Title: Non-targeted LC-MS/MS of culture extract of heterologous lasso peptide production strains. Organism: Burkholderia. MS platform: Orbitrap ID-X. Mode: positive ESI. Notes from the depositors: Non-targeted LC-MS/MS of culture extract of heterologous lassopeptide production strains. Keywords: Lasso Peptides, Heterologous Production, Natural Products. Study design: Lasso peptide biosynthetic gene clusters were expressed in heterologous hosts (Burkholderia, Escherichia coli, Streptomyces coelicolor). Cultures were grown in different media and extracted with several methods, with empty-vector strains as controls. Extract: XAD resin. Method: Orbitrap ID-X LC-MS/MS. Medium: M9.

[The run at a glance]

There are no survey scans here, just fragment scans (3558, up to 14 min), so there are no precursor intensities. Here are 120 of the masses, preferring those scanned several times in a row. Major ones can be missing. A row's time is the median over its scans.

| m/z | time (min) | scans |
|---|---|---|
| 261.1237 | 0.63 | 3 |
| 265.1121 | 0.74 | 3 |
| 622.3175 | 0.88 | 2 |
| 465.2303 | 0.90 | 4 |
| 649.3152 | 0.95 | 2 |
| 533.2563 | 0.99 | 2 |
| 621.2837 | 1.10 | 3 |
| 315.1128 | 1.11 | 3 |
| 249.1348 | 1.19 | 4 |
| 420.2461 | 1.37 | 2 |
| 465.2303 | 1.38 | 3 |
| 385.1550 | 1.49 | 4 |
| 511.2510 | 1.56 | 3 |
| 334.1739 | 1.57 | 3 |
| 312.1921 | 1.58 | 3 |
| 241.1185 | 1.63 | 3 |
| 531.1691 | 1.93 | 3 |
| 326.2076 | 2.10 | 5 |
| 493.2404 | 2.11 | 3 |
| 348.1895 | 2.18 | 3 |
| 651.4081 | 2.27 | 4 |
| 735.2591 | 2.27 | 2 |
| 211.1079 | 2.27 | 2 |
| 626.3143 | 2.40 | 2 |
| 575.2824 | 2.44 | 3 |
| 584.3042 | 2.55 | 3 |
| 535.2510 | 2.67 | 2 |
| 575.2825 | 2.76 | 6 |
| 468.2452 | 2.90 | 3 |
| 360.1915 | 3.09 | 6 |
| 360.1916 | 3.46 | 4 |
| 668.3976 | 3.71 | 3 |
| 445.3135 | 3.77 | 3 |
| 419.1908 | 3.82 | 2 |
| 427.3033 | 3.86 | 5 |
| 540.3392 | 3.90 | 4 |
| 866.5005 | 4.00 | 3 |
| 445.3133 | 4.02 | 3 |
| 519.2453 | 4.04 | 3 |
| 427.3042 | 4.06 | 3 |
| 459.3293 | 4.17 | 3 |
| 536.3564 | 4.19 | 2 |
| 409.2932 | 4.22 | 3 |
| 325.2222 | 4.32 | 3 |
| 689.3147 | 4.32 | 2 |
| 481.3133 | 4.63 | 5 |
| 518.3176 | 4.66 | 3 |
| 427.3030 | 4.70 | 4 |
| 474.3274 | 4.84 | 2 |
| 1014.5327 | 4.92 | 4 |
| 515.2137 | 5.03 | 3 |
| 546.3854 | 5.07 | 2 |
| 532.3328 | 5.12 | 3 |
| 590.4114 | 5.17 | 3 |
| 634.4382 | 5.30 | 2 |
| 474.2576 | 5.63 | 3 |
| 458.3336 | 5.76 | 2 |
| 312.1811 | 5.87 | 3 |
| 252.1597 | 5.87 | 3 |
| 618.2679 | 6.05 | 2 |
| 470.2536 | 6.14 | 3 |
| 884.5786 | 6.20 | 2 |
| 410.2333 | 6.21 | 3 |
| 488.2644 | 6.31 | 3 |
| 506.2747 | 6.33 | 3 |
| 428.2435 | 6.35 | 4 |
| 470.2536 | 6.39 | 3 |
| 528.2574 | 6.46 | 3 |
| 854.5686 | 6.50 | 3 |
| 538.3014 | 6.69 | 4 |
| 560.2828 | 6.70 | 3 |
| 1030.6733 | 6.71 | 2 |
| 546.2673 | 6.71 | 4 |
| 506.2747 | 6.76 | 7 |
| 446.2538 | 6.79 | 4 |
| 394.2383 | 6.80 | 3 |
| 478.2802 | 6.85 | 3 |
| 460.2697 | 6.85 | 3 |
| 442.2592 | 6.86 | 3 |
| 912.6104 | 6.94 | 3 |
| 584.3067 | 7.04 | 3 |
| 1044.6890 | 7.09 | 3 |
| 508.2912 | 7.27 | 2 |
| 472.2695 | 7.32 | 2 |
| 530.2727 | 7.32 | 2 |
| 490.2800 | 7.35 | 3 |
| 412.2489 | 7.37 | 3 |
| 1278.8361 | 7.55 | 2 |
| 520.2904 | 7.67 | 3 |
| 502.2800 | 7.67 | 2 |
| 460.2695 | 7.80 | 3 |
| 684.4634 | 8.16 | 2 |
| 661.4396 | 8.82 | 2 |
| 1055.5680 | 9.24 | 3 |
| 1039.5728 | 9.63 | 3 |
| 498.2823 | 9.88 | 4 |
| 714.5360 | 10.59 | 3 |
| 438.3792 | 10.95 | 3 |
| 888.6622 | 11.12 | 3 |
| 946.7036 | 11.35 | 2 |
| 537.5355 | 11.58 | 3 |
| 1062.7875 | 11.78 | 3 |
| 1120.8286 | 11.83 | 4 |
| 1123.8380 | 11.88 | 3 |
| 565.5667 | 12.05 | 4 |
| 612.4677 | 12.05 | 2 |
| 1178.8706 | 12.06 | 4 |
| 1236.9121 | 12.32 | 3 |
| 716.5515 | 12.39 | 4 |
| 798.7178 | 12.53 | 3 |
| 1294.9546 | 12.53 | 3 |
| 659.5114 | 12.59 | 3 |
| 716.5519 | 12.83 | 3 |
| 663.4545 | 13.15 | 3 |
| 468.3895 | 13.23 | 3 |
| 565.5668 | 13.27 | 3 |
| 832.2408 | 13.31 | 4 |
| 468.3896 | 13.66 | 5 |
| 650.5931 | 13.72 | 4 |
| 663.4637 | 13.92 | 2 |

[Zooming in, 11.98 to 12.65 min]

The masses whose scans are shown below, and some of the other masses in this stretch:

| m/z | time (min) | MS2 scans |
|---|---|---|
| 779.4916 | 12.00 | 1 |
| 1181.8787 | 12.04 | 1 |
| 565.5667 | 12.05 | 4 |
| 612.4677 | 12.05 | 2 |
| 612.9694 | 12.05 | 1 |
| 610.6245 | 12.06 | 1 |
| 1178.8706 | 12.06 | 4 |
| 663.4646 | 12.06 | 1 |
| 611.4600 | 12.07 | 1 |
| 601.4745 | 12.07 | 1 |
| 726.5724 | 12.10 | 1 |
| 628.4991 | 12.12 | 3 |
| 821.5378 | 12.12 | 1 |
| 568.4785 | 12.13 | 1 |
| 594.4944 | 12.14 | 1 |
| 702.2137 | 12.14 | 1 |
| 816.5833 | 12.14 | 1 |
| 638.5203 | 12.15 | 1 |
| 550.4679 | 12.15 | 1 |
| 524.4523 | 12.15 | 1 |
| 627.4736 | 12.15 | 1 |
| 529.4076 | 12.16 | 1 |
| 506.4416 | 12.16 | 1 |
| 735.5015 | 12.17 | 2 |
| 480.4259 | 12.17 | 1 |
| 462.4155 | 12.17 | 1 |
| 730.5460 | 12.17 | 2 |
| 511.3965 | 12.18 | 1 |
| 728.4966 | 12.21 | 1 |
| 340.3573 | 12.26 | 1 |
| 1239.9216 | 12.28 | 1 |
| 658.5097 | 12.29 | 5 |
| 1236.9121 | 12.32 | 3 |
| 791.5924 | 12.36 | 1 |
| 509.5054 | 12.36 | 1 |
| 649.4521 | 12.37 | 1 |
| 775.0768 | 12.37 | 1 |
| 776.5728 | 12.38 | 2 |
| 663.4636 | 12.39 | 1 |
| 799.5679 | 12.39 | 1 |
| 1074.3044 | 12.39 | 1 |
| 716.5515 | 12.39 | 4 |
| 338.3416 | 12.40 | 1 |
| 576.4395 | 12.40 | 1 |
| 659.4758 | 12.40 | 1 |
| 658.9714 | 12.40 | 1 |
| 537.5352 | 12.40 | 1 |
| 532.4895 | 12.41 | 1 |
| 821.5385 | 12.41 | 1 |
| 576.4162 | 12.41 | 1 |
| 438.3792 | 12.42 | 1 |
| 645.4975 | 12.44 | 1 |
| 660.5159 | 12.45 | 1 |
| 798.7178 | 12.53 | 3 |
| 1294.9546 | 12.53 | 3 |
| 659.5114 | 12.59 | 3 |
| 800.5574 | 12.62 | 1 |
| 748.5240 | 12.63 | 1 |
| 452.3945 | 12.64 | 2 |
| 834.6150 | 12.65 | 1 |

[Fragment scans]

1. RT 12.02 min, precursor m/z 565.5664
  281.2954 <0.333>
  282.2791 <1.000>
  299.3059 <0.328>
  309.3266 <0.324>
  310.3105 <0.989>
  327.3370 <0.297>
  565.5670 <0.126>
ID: [M+H]+ of C36H72N2O2; probably N-[2-(hexadecanoylamino)ethyl]octadecanamide, CCCCCCCCCCCCCCCCCC(=O)NCCNC(=O)CCCCCCCCCCCCCCC or a near isomer.
Peak formulas, by exact mass:
  565.5670 C36H73N2O2+ precursor
  327.3370 C20H43N2O+
  310.3105 C20H40NO+
  309.3266 C20H41N2+
  299.3059 C18H39N2O+
  282.2791 C18H36NO+
  281.2954 C18H37N2+

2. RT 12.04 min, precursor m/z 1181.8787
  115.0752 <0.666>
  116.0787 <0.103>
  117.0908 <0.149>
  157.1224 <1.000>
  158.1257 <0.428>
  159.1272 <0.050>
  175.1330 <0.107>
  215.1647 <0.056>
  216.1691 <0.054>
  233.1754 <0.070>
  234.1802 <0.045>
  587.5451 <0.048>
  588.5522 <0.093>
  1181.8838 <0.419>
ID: Low-mass fragments fit 157.1224 C9H17O2+, 117.0908 C6H13O2+, 115.0752 C6H11O2+. No formula scored well. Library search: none.

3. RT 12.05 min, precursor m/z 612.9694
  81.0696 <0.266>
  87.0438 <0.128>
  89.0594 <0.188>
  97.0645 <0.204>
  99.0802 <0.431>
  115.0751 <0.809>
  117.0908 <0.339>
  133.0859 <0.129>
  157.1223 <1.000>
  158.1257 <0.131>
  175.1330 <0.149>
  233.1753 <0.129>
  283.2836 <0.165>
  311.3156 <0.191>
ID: Low-mass fragments fit 157.1223 C9H17O2+, 117.0908 C6H13O2+, 115.0751 C6H11O2+, 99.0802 C6H11O+, 97.0645 C6H9O+, 89.0594 C4H9O2+, 87.0438 C4H7O2+, 81.0696 C6H9+. No formula scored well. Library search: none.

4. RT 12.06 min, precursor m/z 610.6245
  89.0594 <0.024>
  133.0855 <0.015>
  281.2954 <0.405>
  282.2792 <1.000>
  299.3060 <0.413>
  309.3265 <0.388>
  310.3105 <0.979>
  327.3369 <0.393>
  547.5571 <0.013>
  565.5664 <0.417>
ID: Best ion formula, uncertain: C38H80N3O2+. Another ion of the same compound would help confirm this.
Peak formulas, by exact mass:
  565.5664 C36H73N2O2+ loss of C2H7N
  327.3369 C20H43N2O+
  310.3105 C20H40NO+
  309.3265 C20H41N2+
  299.3060 C18H39N2O+
  282.2792 C18H36NO+
  281.2954 C18H37N2+

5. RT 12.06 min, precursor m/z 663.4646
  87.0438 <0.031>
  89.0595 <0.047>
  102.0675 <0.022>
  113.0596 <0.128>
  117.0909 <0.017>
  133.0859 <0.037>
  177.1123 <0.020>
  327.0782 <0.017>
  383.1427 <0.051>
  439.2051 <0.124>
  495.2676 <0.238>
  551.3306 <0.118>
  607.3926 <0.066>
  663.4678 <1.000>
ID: Best ion formula, uncertain: C33H68NaO11+. Another ion of the same compound would help confirm this.

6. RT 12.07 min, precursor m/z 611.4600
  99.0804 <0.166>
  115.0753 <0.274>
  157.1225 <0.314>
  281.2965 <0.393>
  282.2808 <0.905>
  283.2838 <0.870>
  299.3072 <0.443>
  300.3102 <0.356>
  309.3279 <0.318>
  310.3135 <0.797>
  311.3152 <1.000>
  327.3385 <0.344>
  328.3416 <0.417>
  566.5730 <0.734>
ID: Low-mass fragments fit 157.1225 C9H17O2+, 115.0753 C6H11O2+, 99.0804 C6H11O+. No formula scored well. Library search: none.

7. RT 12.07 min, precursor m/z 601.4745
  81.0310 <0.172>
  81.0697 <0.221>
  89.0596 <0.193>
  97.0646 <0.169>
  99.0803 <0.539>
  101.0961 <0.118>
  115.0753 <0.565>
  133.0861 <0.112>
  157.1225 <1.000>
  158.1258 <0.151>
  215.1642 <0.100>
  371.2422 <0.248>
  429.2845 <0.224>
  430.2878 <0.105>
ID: Best ion formula, uncertain: C30H66NO10+. What was isolated is the M+1 isotope of that ion.

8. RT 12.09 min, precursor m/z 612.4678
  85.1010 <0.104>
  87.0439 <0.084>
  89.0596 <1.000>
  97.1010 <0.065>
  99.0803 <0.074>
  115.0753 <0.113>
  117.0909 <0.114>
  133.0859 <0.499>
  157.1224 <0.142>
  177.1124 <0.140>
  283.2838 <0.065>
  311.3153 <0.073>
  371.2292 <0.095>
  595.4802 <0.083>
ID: C31H66NO10+; most likely C31H62O10 as [M+NH4]+. No structure assigned. A better scan would help confirm this.
Peak formulas, by exact mass:
  177.1124 C8H17O4+
  157.1224 C9H17O2+
  117.0909 C6H13O2+
  115.0753 C6H11O2+
  99.0803 C6H11O+
  97.1010 C7H13+
  89.0596 C4H9O2+
  87.0439 C4H7O2+
  85.1010 C6H13+

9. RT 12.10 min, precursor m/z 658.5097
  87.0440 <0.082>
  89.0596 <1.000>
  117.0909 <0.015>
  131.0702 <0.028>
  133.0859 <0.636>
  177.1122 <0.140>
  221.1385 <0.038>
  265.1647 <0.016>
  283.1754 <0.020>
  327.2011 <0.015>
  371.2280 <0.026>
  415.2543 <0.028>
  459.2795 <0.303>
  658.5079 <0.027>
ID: C33H72NO11+; most likely C33H68O11 as [M+NH4]+. No structure assigned. Likely class: Organooxygen compounds.
Chance of each structure for C33H68O11 [M+NH4]+:
  C13-Alcohol-10-ethoxylate, CCCCCCCCCCCCCOCCOCCOCCOCCOCCOCCOCCOCCOCCOCCO: 0.23
  CCCCCCCCCCCC(C)OCCOCCOCCOCCOCCOCCOCCOCCOCCOCCO: 0.20
  CC(C)CCCCCCCCCCOCCOCCOCCOCCOCCOCCOCCOCCOCCOCCO: 0.05
  none of these: 0.52
Peak formulas, by exact mass:
  658.5079 C33H72NO11+ precursor
  459.2795 C20H43O11+
  177.1122 C8H17O4+
  89.0596 C4H9O2+
  87.0440 C4H7O2+

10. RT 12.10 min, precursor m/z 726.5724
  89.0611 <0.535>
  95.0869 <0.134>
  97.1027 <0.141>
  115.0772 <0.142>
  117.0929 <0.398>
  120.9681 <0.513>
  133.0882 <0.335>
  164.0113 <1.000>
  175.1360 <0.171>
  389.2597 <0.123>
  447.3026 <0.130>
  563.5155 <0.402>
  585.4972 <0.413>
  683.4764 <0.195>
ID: Best ion formula, uncertain: C38H80NO11+. A better scan would help confirm this.

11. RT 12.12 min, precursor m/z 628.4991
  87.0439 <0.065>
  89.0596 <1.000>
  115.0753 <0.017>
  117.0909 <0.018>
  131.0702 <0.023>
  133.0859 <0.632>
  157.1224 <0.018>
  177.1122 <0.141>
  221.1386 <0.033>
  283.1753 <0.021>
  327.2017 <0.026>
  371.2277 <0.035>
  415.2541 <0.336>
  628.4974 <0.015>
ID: [M+NH4]+ of C32H66O10; a weak lead is CCCCCCCCCCCCCCOCCOCCOCCOCCOCCOCCOCCOCCOCCO or something close to it. Likely class: Organooxygen compounds.
Peak formulas, by exact mass:
  628.4974 C32H70NO10+ precursor
  415.2541 C18H39O10+
  177.1122 C8H17O4+
  89.0596 C4H9O2+
  87.0439 C4H7O2+

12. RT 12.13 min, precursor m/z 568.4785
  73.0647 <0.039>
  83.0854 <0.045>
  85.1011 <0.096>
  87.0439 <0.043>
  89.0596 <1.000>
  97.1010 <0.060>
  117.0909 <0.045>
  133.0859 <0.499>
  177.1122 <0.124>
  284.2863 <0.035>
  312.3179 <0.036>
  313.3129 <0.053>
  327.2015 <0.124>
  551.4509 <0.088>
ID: [M+NH4]+ of C30H62O8; a weak lead is CCCCCCCCCCCCCCCCOCCOCCOCCOCCOCCOCCOCCO or something close to it. Likely class: Organooxygen compounds.
Peak formulas, by exact mass:
  551.4509 C30H63O8+ loss of NH3
  327.2015 C14H31O8+
  117.0909 C6H13O2+
  97.1010 C7H13+
  87.0439 C4H7O2+
  85.1011 C6H13+
  83.0854 C6H11+

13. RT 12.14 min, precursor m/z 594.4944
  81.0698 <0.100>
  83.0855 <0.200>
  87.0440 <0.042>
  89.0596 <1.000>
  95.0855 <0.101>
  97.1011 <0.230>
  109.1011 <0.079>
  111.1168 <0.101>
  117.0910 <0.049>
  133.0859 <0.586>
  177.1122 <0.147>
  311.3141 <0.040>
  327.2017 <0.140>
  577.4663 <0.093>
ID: [M+NH4]+ of C32H64O8; a weak lead is CCCCCCCCC=CCCCCCCCCOCCOCCOCCOCCOCCOCCOCCO or something close to it. Likely class: Organooxygen compounds.
Peak formulas, by exact mass:
  577.4663 C32H65O8+ loss of NH3
  327.2017 C14H31O8+
  117.0910 C6H13O2+
  111.1168 C8H15+
  109.1011 C8H13+
  97.1011 C7H13+
  95.0855 C7H11+
  87.0440 C4H7O2+
  83.0855 C6H11+
  81.0698 C6H9+

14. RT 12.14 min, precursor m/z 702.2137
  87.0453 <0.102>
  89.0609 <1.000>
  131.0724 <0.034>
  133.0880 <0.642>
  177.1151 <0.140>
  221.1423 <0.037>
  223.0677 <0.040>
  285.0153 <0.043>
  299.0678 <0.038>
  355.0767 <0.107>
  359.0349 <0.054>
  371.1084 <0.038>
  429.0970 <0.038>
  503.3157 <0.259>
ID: Reads as siloxane background ion. A better scan would help confirm this.

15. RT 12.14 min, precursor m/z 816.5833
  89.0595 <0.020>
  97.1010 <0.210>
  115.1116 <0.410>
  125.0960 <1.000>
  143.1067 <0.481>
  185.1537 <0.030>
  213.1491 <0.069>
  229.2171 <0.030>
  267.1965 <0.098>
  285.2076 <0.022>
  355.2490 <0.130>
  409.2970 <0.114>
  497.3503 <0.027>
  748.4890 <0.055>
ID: Low-mass fragments fit 143.1067 C8H15O2+, 125.0960 C8H13O+, 115.1116 C7H15O+, 97.1010 C7H13+. No formula scored well. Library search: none.

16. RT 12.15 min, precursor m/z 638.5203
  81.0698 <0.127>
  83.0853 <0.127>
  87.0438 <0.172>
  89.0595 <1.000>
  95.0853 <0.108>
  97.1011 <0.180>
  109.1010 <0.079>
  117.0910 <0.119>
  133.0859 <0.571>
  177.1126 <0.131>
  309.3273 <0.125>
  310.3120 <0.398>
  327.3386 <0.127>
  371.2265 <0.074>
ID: [M+NH4]+ of C34H68O9; a weak lead is CCCCCCCCC=CCCCCCCCCOCCOCCOCCOCCOCCOCCOCCOCCO or something close to it.
Peak formulas, by exact mass:
  371.2265 C16H35O9+
  117.0910 C6H13O2+
  109.1010 C8H13+
  97.1011 C7H13+
  95.0853 C7H11+
  87.0438 C4H7O2+
  83.0853 C6H11+
  81.0698 C6H9+

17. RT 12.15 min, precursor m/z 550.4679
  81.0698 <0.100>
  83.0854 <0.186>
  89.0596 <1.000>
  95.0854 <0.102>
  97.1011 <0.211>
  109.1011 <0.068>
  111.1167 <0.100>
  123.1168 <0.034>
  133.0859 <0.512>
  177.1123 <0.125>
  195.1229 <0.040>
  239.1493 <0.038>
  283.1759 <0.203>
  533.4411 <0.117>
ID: [M+NH4]+ of C30H60O7; a weak lead is CCCCCCCCC=CCCCCCCCCOCCOCCOCCOCCOCCOCCO or something close to it.
Peak formulas, by exact mass:
  533.4411 C30H61O7+ loss of NH3
  283.1759 C12H27O7+
  111.1167 C8H15+
  109.1011 C8H13+
  97.1011 C7H13+
  95.0854 C7H11+
  83.0854 C6H11+
  81.0698 C6H9+

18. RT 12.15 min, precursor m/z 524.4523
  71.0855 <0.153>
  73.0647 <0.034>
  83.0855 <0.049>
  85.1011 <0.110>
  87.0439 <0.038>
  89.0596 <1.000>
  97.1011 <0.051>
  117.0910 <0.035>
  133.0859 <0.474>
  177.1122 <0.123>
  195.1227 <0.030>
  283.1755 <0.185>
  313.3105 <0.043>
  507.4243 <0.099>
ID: [M+NH4]+ of C28H58O7; a weak lead is CCCCCCCCCCCCCCCCOCCOCCOCCOCCOCCOCCO or something close to it.
Peak formulas, by exact mass:
  507.4243 C28H59O7+ loss of NH3
  283.1755 C12H27O7+
  97.1011 C7H13+
  85.1011 C6H13+
  83.0855 C6H11+
  71.0855 C5H11+

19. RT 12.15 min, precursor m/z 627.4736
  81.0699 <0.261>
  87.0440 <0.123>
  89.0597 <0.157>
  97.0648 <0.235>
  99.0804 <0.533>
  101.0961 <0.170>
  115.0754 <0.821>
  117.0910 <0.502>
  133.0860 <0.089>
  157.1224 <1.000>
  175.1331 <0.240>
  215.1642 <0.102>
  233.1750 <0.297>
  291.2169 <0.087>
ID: Low-mass fragments fit 157.1224 C9H17O2+, 117.0910 C6H13O2+, 115.0754 C6H11O2+, 101.0961 C6H13O+, 99.0804 C6H11O+, 97.0648 C6H9O+, 89.0597 C4H9O2+, 87.0440 C4H7O2+, 81.0699 C6H9+. No formula scored well. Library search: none.

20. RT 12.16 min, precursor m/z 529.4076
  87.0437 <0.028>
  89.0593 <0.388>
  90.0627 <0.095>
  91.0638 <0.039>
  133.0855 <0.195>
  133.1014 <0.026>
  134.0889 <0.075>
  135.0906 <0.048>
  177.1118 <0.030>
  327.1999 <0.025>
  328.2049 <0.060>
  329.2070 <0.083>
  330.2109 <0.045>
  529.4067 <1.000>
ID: Appears at about the same time as scan 18, and together they fit one molecule, C28H58O7, as [M+NH4]+ there and [M+Na]+ here. [M+Na]+ of C28H58O7; a weak lead is CCCCCCCCCCCCCCCCOCCOCCOCCOCCOCCOCCO or something close to it. Likely class: Organooxygen compounds. Another ion of the same compound would help confirm this.
Peak formulas, by exact mass:
  529.4067 C28H58NaO7+ precursor
  87.0437 C4H7O2+

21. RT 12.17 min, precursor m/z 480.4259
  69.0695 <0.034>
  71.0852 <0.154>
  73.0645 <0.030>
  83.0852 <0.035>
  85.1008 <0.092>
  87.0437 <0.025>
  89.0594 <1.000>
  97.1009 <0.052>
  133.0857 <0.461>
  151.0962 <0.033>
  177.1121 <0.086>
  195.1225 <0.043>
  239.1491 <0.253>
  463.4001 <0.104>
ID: C26H58NO6+; most likely C26H54O6 as [M+NH4]+. No structure assigned. Likely class: Organooxygen compounds.
Chance of each structure for C26H54O6 [M+NH4]+:
  2-[2-[2-[2-(2-hexadecoxyethoxy)ethoxy]ethoxy]ethoxy]ethanol, CCCCCCCCCCCCCCCCOCCOCCOCCOCCOCCO: 0.48
  none of these: 0.52
Peak formulas, by exact mass:
  463.4001 C26H55O6+ loss of NH3
  239.1491 C10H23O6+
  195.1225 C8H19O5+
  97.1009 C7H13+
  85.1008 C6H13+
  71.0852 C5H11+

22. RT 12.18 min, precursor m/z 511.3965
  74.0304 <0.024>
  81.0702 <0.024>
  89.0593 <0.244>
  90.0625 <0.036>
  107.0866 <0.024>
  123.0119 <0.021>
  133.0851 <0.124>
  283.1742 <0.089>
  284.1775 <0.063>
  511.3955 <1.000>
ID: C28H56NaO6+; most likely C28H56O6 as [M+Na]+. No structure assigned. Another ion of the same compound would help confirm this.
Peak formulas, by exact mass:
  511.3955 C28H56NaO6+ precursor
  81.0702 C6H9+

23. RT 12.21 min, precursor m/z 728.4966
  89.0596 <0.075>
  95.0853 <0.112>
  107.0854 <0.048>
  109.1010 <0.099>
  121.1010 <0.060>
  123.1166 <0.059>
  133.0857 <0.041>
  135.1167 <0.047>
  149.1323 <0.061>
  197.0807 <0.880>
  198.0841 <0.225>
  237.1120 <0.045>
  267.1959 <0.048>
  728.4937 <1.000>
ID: Low-mass fragments fit 149.1323 C11H17+, 135.1167 C10H15+, 123.1166 C9H15+, 121.1010 C9H13+, 109.1010 C8H13+, 107.0854 C8H11+, 95.0853 C7H11+, 89.0596 C4H9O2+. No formula scored well. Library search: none.

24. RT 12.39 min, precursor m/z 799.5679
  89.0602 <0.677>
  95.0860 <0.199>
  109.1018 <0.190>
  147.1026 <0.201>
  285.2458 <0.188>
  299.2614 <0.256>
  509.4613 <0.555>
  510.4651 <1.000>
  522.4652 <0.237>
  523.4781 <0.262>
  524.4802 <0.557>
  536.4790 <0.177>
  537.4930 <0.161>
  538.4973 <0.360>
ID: No formula scored well. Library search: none.

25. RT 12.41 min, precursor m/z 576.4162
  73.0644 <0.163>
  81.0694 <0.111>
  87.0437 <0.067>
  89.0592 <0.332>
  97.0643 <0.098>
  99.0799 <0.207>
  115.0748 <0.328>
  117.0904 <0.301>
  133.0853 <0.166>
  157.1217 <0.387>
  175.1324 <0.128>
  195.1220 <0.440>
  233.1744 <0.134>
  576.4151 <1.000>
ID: Low-mass fragments fit 157.1217 C9H17O2+, 117.0904 C6H13O2+, 115.0748 C6H11O2+, 99.0799 C6H11O+, 97.0643 C6H9O+, 89.0592 C4H9O2+, 87.0437 C4H7O2+, 81.0694 C6H9+, 73.0644 C4H9O+. No formula scored well. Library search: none.

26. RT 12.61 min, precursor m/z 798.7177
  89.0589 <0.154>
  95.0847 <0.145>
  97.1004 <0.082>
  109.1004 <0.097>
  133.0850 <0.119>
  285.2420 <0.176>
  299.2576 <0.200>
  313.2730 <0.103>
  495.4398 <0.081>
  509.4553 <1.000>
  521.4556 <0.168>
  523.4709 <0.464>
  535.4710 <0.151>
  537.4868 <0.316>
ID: Best ion formula, uncertain: C48H96NO7+.
Peak formulas, by exact mass:
  537.4868 C34H65O4+
  523.4709 C33H63O4+
  509.4553 C32H61O4+
  495.4398 C31H59O4+
  313.2730 C19H37O3+
  299.2576 C18H35O3+
  285.2420 C17H33O3+
  109.1004 C8H13+
  97.1004 C7H13+
  95.0847 C7H11+

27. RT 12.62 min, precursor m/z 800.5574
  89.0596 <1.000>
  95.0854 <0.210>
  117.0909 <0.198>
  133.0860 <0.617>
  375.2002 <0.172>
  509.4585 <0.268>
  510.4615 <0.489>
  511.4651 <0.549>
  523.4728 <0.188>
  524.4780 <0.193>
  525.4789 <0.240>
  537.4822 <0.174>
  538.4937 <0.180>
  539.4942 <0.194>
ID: Low-mass fragments fit 117.0909 C6H13O2+, 95.0854 C7H11+, 89.0596 C4H9O2+. No formula scored well. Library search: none.

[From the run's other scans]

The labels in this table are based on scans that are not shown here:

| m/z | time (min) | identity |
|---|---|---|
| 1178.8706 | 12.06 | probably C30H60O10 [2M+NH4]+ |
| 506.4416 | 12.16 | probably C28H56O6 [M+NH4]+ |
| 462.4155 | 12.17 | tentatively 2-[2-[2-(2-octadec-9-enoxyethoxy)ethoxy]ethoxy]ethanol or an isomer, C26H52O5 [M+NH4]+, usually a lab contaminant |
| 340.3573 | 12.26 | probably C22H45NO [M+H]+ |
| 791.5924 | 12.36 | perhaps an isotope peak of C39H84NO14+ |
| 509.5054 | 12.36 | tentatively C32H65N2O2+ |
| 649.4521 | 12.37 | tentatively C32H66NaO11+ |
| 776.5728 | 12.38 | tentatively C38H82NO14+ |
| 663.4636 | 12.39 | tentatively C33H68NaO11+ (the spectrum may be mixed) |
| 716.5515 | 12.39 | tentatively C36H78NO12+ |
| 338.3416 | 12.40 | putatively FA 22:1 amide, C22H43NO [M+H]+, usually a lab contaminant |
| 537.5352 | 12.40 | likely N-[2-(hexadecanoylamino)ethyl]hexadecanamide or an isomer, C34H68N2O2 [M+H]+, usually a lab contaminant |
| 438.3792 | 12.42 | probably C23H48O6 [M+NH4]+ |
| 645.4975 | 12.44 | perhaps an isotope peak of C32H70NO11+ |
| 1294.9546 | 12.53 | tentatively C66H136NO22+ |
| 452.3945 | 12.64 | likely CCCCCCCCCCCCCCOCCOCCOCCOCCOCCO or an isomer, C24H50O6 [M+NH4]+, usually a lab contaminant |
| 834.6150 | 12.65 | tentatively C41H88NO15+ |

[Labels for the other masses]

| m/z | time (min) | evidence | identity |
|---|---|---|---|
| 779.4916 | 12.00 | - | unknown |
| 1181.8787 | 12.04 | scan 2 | unknown |
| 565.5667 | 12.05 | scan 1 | likely N-[2-(hexadecanoylamino)ethyl]octadecanamide or an isomer, C36H72N2O2 [M+H]+, usually a lab contaminant |
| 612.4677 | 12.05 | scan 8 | probably C31H62O10 [M+NH4]+ |
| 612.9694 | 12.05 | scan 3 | unknown |
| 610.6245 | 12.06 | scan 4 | tentatively C38H80N3O2+ |
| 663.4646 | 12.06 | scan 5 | tentatively C33H68NaO11+ |
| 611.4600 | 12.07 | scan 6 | unknown |
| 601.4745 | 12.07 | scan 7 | perhaps an isotope peak of C30H66NO10+ |
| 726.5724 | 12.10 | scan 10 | tentatively C38H80NO11+ |
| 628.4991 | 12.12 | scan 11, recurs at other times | tentatively CCCCCCCCCCCCCCOCCOCCOCCOCCOCCOCCOCCOCCOCCO or an isomer, C32H66O10 [M+NH4]+, usually a lab contaminant (perhaps background, or a peak's tail) |
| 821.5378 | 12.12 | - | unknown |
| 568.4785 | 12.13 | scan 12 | tentatively CCCCCCCCCCCCCCCCOCCOCCOCCOCCOCCOCCOCCO or an isomer, C30H62O8 [M+NH4]+, usually a lab contaminant |
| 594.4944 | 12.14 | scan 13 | tentatively CCCCCCCCC=CCCCCCCCCOCCOCCOCCOCCOCCOCCOCCO or an isomer, C32H64O8 [M+NH4]+, usually a lab contaminant |
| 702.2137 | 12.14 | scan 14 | probably a siloxane background ion |
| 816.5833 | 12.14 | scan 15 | unknown |
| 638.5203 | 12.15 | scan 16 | tentatively CCCCCCCCC=CCCCCCCCCOCCOCCOCCOCCOCCOCCOCCOCCO or an isomer, C34H68O9 [M+NH4]+, usually a lab contaminant |
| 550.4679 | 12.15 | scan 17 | tentatively CCCCCCCCC=CCCCCCCCCOCCOCCOCCOCCOCCOCCO or an isomer, C30H60O7 [M+NH4]+, usually a lab contaminant |
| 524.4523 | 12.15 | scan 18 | tentatively CCCCCCCCCCCCCCCCOCCOCCOCCOCCOCCOCCO or an isomer, C28H58O7 [M+NH4]+, usually a lab contaminant |
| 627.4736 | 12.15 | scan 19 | unknown |
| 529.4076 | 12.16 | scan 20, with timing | probably [M+Na]+ of the molecule that gives 524.4523 (tentatively CCCCCCCCCCCCCCCCOCCOCCOCCOCCOCCOCCO or an isomer), usually a lab contaminant |
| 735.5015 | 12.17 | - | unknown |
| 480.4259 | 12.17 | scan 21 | probably C26H54O6 [M+NH4]+ |
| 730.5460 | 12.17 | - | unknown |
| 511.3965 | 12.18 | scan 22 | probably C28H56O6 [M+Na]+ |
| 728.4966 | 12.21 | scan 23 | unknown |
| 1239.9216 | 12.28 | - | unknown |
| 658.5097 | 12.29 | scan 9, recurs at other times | probably C33H68O11 [M+NH4]+ (perhaps background, or a peak's tail) |
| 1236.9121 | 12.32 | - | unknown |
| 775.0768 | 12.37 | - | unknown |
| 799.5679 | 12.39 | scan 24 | unknown |
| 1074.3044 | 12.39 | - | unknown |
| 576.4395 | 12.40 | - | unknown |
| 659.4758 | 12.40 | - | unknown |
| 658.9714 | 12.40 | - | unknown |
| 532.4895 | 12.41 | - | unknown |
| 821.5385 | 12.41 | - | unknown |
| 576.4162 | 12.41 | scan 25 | unknown |
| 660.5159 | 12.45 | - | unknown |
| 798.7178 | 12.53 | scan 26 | tentatively C48H96NO7+ |
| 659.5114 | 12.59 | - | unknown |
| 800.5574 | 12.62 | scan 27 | unknown |
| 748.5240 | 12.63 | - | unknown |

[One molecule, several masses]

- At 12.15 min, 2 masses probably come from one molecule, tentatively CCCCCCCCCCCCCCCCOCCOCCOCCOCCOCCOCCO or an isomer (C28H58O7), usually a lab contaminant: 524.4523 [M+NH4]+ and 529.4076 [M+Na]+.